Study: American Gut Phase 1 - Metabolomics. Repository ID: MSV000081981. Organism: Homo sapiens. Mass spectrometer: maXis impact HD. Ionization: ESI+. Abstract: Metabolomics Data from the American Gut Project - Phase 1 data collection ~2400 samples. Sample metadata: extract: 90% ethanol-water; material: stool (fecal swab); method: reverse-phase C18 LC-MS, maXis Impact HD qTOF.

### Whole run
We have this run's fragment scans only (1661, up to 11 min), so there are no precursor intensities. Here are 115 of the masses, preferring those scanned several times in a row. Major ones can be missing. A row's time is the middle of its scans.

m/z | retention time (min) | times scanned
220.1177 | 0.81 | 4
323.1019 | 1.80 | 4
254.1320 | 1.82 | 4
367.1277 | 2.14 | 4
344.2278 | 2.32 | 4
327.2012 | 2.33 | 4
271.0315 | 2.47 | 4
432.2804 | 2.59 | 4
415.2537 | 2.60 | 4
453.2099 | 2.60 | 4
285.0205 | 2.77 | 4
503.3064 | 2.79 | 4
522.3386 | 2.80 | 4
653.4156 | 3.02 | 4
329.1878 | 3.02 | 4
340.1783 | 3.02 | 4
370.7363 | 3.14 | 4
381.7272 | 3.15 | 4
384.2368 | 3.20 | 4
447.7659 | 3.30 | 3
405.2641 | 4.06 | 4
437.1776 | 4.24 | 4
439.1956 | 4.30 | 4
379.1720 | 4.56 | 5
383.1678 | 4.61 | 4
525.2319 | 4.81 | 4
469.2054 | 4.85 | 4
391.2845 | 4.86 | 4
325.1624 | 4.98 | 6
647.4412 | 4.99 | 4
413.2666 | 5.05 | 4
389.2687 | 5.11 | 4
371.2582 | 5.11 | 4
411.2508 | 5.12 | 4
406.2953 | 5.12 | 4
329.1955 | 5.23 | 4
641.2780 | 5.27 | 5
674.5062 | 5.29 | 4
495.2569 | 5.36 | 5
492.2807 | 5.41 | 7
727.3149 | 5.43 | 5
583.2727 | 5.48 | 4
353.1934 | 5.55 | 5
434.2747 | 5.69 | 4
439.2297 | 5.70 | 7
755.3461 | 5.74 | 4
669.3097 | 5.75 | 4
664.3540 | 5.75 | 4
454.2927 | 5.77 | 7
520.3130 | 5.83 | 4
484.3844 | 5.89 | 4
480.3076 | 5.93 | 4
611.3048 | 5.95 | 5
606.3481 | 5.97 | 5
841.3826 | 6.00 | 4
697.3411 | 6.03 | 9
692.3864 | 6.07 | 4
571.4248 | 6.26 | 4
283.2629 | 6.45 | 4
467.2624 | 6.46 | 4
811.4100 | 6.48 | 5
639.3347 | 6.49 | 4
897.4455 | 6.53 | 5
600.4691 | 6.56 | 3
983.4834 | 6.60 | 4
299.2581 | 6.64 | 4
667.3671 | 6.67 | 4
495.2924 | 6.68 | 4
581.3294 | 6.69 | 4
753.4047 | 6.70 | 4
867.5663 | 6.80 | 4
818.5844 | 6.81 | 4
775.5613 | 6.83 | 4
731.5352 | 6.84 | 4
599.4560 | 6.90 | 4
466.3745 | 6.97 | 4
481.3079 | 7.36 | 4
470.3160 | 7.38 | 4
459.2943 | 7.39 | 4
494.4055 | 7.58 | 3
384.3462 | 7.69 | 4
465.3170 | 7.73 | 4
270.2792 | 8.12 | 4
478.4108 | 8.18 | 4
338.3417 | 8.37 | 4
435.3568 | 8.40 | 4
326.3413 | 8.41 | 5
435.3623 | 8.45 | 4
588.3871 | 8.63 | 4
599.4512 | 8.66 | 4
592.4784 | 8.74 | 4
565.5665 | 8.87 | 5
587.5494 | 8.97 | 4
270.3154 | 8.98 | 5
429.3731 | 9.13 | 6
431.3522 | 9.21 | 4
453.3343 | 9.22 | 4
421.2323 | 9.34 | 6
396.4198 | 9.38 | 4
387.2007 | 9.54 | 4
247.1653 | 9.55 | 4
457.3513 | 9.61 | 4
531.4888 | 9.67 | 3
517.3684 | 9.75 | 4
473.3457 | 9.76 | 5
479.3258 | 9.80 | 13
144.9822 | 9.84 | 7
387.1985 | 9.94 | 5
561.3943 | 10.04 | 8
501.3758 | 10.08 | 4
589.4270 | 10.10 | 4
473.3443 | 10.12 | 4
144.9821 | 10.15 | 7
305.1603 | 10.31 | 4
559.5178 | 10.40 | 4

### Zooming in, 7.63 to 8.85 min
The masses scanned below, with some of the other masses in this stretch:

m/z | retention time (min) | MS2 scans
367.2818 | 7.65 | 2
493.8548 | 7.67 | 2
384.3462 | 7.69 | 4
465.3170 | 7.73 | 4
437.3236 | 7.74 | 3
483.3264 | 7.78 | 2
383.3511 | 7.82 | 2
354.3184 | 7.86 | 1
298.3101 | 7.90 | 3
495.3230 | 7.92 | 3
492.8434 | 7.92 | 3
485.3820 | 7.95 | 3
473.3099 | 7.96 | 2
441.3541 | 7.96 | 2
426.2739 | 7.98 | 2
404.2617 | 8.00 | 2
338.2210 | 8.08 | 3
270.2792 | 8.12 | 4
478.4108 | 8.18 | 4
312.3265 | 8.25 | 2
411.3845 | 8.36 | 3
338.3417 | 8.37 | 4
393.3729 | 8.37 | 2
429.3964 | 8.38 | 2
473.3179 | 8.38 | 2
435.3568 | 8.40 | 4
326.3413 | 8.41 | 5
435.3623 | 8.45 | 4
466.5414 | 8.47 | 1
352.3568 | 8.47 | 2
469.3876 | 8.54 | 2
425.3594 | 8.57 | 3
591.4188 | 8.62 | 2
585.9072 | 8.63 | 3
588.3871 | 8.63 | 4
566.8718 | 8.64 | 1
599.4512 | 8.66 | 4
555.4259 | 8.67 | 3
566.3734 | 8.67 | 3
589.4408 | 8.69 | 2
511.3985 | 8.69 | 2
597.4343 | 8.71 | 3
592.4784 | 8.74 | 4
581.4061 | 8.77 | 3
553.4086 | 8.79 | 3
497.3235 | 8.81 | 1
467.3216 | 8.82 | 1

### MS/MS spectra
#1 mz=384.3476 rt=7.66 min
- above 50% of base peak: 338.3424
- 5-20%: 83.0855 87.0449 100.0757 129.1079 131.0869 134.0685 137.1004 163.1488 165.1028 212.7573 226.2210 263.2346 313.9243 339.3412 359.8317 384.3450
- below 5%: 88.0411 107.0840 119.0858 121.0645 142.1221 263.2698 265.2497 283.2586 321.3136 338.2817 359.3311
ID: Ion formula C23H46NO3+; adduct and structure open. Estimated probability 0.99.
Peak formulas, by exact mass:
384.3450: C23H46NO3+ precursor
338.3424: C22H44NO+
321.3136: C22H41O+
163.1488: C12H19+
119.0858: C9H11+
100.0757: C5H10NO+
83.0855: C6H11+

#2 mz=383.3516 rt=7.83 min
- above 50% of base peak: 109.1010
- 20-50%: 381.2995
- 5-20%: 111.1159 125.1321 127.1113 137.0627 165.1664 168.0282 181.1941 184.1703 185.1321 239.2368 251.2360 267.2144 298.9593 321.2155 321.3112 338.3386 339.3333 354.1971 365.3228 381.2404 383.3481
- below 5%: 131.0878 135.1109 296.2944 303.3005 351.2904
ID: Ion formula C24H47O3+; adduct and structure open. Estimated probability 0.95.
Peak formulas, by exact mass:
383.3481: C24H47O3+ precursor
251.2360: C17H31O+
239.2368: C16H31O+
181.1941: C13H25+
127.1113: C8H15O+
125.1321: C9H17+
111.1159: C8H15+
109.1010: C8H13+

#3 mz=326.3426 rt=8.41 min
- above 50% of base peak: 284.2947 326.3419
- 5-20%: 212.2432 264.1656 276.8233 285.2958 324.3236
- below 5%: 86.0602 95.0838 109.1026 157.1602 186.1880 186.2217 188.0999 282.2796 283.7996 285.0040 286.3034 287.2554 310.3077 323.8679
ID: Ion formula C21H44NO+; adduct and structure open. Estimated probability 0.95.
Peak formulas, by exact mass:
326.3419: C21H44NO+ precursor
284.2947: C18H38NO+
282.2796: C18H36NO+
186.2217: C12H28N+
86.0602: C4H8NO+
Candidates for C21H43NO [M+H]+, with the chance of each:
N-propyloctadecanamide, CCCCCCCCCCCCCCCCCC(=O)NCCC, p=14%
something else, p=86%

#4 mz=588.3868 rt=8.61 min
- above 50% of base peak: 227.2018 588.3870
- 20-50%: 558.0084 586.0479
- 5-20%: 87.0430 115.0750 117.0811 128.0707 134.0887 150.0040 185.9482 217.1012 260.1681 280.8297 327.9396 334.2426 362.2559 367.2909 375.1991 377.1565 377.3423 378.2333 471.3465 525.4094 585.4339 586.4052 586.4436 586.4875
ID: Ion formula probably C34H54NO7+. A better scan would help confirm this.

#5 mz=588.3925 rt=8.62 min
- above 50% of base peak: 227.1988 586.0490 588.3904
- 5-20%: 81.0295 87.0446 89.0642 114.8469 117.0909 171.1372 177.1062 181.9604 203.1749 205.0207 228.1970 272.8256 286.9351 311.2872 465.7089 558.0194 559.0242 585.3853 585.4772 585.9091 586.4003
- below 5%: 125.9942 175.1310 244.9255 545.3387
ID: Ion formula probably C27H58NO12+. This spectrum alone may not be enough to confirm it.

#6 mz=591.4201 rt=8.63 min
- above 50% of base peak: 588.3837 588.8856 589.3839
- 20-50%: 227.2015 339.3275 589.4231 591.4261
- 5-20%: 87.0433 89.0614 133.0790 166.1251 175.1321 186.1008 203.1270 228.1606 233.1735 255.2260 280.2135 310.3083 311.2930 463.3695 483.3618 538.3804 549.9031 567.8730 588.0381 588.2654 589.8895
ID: Fragments with one fitting formula: 87.0433 C4H7O2+. No formula scored well. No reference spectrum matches.

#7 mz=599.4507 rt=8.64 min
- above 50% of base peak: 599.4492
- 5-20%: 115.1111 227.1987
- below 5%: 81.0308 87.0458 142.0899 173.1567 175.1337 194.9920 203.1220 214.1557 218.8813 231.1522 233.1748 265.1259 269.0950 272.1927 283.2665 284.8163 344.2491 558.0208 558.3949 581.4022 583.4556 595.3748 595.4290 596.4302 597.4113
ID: Ion formula probably C32H64NaO8+. Another ion of the same compound would help confirm this.

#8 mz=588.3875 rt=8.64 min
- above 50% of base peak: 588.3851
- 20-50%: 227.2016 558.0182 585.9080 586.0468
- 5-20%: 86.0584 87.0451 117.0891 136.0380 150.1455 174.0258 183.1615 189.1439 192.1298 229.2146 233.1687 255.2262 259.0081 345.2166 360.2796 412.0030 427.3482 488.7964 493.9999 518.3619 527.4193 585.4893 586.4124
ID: Ion formula probably C34H54NO7+. A better scan would help confirm this.

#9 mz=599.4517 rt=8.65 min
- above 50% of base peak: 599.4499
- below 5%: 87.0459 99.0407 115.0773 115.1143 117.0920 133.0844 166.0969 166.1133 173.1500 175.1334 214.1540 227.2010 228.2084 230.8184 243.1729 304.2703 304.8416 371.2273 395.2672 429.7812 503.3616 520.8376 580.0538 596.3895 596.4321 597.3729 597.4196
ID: Ion formula probably C32H64NaO8+. Another ion of the same compound would help confirm this.

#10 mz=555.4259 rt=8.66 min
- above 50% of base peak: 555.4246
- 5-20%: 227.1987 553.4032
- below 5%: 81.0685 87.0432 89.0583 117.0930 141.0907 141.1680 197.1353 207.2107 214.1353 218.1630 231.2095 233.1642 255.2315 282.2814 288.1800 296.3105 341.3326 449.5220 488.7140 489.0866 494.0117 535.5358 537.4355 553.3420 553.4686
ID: Ion formula probably C30H60NaO7+. A better scan would help confirm this.

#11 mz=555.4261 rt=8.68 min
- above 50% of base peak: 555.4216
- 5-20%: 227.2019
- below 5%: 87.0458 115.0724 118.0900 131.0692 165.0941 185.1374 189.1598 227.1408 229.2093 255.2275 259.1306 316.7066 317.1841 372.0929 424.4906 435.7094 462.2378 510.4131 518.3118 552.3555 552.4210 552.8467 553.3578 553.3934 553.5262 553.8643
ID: Ion formula probably C30H60NaO7+. A better scan would help confirm this.

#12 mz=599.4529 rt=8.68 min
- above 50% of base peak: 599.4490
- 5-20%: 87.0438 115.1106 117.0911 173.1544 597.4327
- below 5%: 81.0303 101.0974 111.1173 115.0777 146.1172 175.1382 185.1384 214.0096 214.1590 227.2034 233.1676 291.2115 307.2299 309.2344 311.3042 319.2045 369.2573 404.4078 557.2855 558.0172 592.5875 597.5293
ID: Fragments with one fitting formula: 117.0911 C6H13O2+, 111.1173 C8H15+, 87.0438 C4H7O2+. No formula scored well. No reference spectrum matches.

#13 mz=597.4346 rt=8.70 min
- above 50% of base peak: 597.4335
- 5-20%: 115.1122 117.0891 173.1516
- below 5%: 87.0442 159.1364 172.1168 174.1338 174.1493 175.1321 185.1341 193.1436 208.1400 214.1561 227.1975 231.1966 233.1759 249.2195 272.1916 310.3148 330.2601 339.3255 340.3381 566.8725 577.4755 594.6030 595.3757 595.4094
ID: Ion formula probably C32H62NaO8+. Another ion of the same compound would help confirm this.

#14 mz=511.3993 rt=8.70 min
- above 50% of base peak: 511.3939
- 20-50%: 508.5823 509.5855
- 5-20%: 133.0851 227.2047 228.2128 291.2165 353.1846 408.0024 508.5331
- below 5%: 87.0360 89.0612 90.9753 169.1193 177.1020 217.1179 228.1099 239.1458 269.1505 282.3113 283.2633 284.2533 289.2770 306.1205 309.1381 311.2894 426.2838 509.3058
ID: Ion formula probably C28H56NaO6+. A better scan would help confirm this.

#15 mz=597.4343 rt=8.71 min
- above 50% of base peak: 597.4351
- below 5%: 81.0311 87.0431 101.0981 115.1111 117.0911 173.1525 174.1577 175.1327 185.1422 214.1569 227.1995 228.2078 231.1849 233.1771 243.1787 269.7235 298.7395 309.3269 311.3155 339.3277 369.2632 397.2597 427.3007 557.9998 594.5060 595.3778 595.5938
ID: Ion formula probably C32H62NaO8+. Another ion of the same compound would help confirm this. Estimated probability 0.78.
Peak formulas, by exact mass:
597.4351: C32H62NaO8+ precursor
427.3007: C22H44NaO6+
369.2632: C21H37O5+
227.1995: C14H27O2+
175.1327: C9H19O3+
173.1525: C10H21O2+
117.0911: C6H13O2+
115.1111: C7H15O+
87.0431: C4H7O2+
81.0311: C3H6NaO+

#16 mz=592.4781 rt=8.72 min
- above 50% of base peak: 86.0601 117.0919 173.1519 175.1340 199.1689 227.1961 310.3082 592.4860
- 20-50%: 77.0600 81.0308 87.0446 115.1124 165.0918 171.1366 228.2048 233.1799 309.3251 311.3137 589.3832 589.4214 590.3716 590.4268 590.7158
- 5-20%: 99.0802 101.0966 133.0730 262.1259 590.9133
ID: Fragments with one fitting formula: 115.1124 C7H15O+, 101.0966 C6H13O+, 87.0446 C4H7O2+, 86.0601 C4H8NO+, 77.0600 C3H9O2+. No formula scored well. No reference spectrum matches.

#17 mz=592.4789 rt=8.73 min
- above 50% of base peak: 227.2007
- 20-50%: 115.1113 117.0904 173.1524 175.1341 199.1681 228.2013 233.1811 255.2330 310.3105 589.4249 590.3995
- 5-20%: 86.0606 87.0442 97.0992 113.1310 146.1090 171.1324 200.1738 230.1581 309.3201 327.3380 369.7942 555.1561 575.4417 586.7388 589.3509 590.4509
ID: Ion formula probably C32H66NO8+. A better scan would help confirm this. Estimated probability 0.78.
Peak formulas, by exact mass:
310.3105: C20H40NO+
227.2007: C14H27O2+
199.1681: C12H23O2+
173.1524: C10H21O2+
117.0904: C6H13O2+
115.1113: C7H15O+
87.0442: C4H7O2+
86.0606: C4H8NO+

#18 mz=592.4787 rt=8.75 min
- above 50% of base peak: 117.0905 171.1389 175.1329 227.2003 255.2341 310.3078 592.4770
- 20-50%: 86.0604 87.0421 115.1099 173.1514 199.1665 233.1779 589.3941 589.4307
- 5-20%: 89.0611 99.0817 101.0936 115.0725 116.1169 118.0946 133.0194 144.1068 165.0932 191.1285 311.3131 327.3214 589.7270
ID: Ion formula probably C32H66NO8+. A better scan would help confirm this.

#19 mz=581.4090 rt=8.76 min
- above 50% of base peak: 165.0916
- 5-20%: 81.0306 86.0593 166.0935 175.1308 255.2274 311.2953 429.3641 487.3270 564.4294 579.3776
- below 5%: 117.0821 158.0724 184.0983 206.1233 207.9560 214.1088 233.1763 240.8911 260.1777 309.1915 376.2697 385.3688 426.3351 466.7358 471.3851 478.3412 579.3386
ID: Fragments with one fitting formula: 165.0916 C10H13O2+, 86.0593 C4H8NO+. No formula scored well. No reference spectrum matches.

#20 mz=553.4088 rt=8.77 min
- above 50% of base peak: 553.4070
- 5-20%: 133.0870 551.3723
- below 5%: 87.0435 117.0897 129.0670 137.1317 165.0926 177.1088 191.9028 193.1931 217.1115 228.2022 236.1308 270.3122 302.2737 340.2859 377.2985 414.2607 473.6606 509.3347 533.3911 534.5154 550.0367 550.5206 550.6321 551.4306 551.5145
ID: Ion formula probably C30H58NaO7+. A better scan would help confirm this.

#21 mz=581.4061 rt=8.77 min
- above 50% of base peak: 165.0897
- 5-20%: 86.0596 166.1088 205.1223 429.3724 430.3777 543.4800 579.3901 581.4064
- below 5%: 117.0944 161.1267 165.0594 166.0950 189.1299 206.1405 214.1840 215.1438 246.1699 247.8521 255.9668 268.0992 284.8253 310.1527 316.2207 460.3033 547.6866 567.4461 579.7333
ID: Ion formula probably C34H53N4O4+. Estimated probability 0.57.
Peak formulas, by exact mass:
581.4064: C34H53N4O4+ precursor
430.3777: C27H48N3O+
429.3724: C29H49O2+
316.2207: C15H30N3O4+
310.1527: C18H20N3O2+
246.1699: C12H24NO4+
215.1438: C15H19O+
205.1223: C13H17O2+
86.0596: C4H8NO+

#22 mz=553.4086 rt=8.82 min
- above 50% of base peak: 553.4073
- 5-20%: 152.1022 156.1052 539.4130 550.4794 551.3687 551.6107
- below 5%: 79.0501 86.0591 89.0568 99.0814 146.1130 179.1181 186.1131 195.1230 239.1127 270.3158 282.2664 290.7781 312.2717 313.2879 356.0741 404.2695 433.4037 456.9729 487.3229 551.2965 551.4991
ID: Ion formula probably C30H58NaO7+. A better scan would help confirm this.

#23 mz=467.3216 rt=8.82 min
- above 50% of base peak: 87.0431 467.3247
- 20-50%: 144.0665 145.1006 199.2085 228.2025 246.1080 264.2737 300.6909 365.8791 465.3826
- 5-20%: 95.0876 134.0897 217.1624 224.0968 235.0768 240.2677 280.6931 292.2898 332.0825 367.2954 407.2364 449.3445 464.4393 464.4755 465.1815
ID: Fragments with one fitting formula: 145.1006 C11H13+, 87.0431 C4H7O2+. No formula scored well. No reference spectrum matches.

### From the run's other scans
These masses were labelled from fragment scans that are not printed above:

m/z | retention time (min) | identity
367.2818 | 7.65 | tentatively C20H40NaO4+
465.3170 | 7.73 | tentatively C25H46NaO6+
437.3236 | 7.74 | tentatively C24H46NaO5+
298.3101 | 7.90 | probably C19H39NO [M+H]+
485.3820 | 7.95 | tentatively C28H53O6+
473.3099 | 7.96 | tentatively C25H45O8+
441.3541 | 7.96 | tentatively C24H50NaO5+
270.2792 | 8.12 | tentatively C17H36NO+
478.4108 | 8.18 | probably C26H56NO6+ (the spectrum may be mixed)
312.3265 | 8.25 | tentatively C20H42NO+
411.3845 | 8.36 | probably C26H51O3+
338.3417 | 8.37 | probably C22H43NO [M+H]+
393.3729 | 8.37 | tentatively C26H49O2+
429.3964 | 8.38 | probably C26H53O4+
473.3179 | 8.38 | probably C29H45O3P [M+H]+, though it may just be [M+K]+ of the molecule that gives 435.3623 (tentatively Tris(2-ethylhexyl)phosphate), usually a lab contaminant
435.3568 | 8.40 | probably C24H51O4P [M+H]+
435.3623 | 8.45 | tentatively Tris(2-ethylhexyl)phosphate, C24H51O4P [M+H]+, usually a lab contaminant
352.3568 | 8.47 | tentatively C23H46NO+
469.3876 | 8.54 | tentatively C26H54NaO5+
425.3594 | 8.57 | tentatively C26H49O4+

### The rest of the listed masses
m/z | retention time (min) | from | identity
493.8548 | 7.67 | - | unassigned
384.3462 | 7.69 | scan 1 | C23H46NO3+
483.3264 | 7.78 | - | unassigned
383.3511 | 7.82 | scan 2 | C24H47O3+
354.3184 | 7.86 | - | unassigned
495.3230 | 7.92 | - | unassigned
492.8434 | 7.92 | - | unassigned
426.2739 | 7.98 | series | likely a PEG-type polymer or detergent, in a series 44.026 Da apart in neutral mass
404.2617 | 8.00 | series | likely a PEG-type polymer or detergent, in a series 44.026 Da apart in neutral mass
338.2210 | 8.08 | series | likely a PEG-type polymer or detergent, in a series 44.026 Da apart in neutral mass
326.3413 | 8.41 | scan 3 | C21H44NO+
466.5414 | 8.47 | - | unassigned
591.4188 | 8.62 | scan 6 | unassigned
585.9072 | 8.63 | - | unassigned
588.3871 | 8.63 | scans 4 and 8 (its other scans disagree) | tentatively C34H54NO7+
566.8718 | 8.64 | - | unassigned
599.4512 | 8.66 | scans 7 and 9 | tentatively C32H64NaO8+
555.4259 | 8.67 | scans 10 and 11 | tentatively C30H60NaO7+
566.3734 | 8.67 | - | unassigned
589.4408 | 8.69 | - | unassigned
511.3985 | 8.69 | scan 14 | tentatively C28H56NaO6+
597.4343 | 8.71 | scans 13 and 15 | tentatively C32H62NaO8+
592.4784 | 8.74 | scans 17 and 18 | tentatively C32H66NO8+
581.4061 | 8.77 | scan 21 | tentatively C34H53N4O4+
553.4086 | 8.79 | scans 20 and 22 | tentatively C30H58NaO7+
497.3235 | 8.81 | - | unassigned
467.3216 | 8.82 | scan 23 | unassigned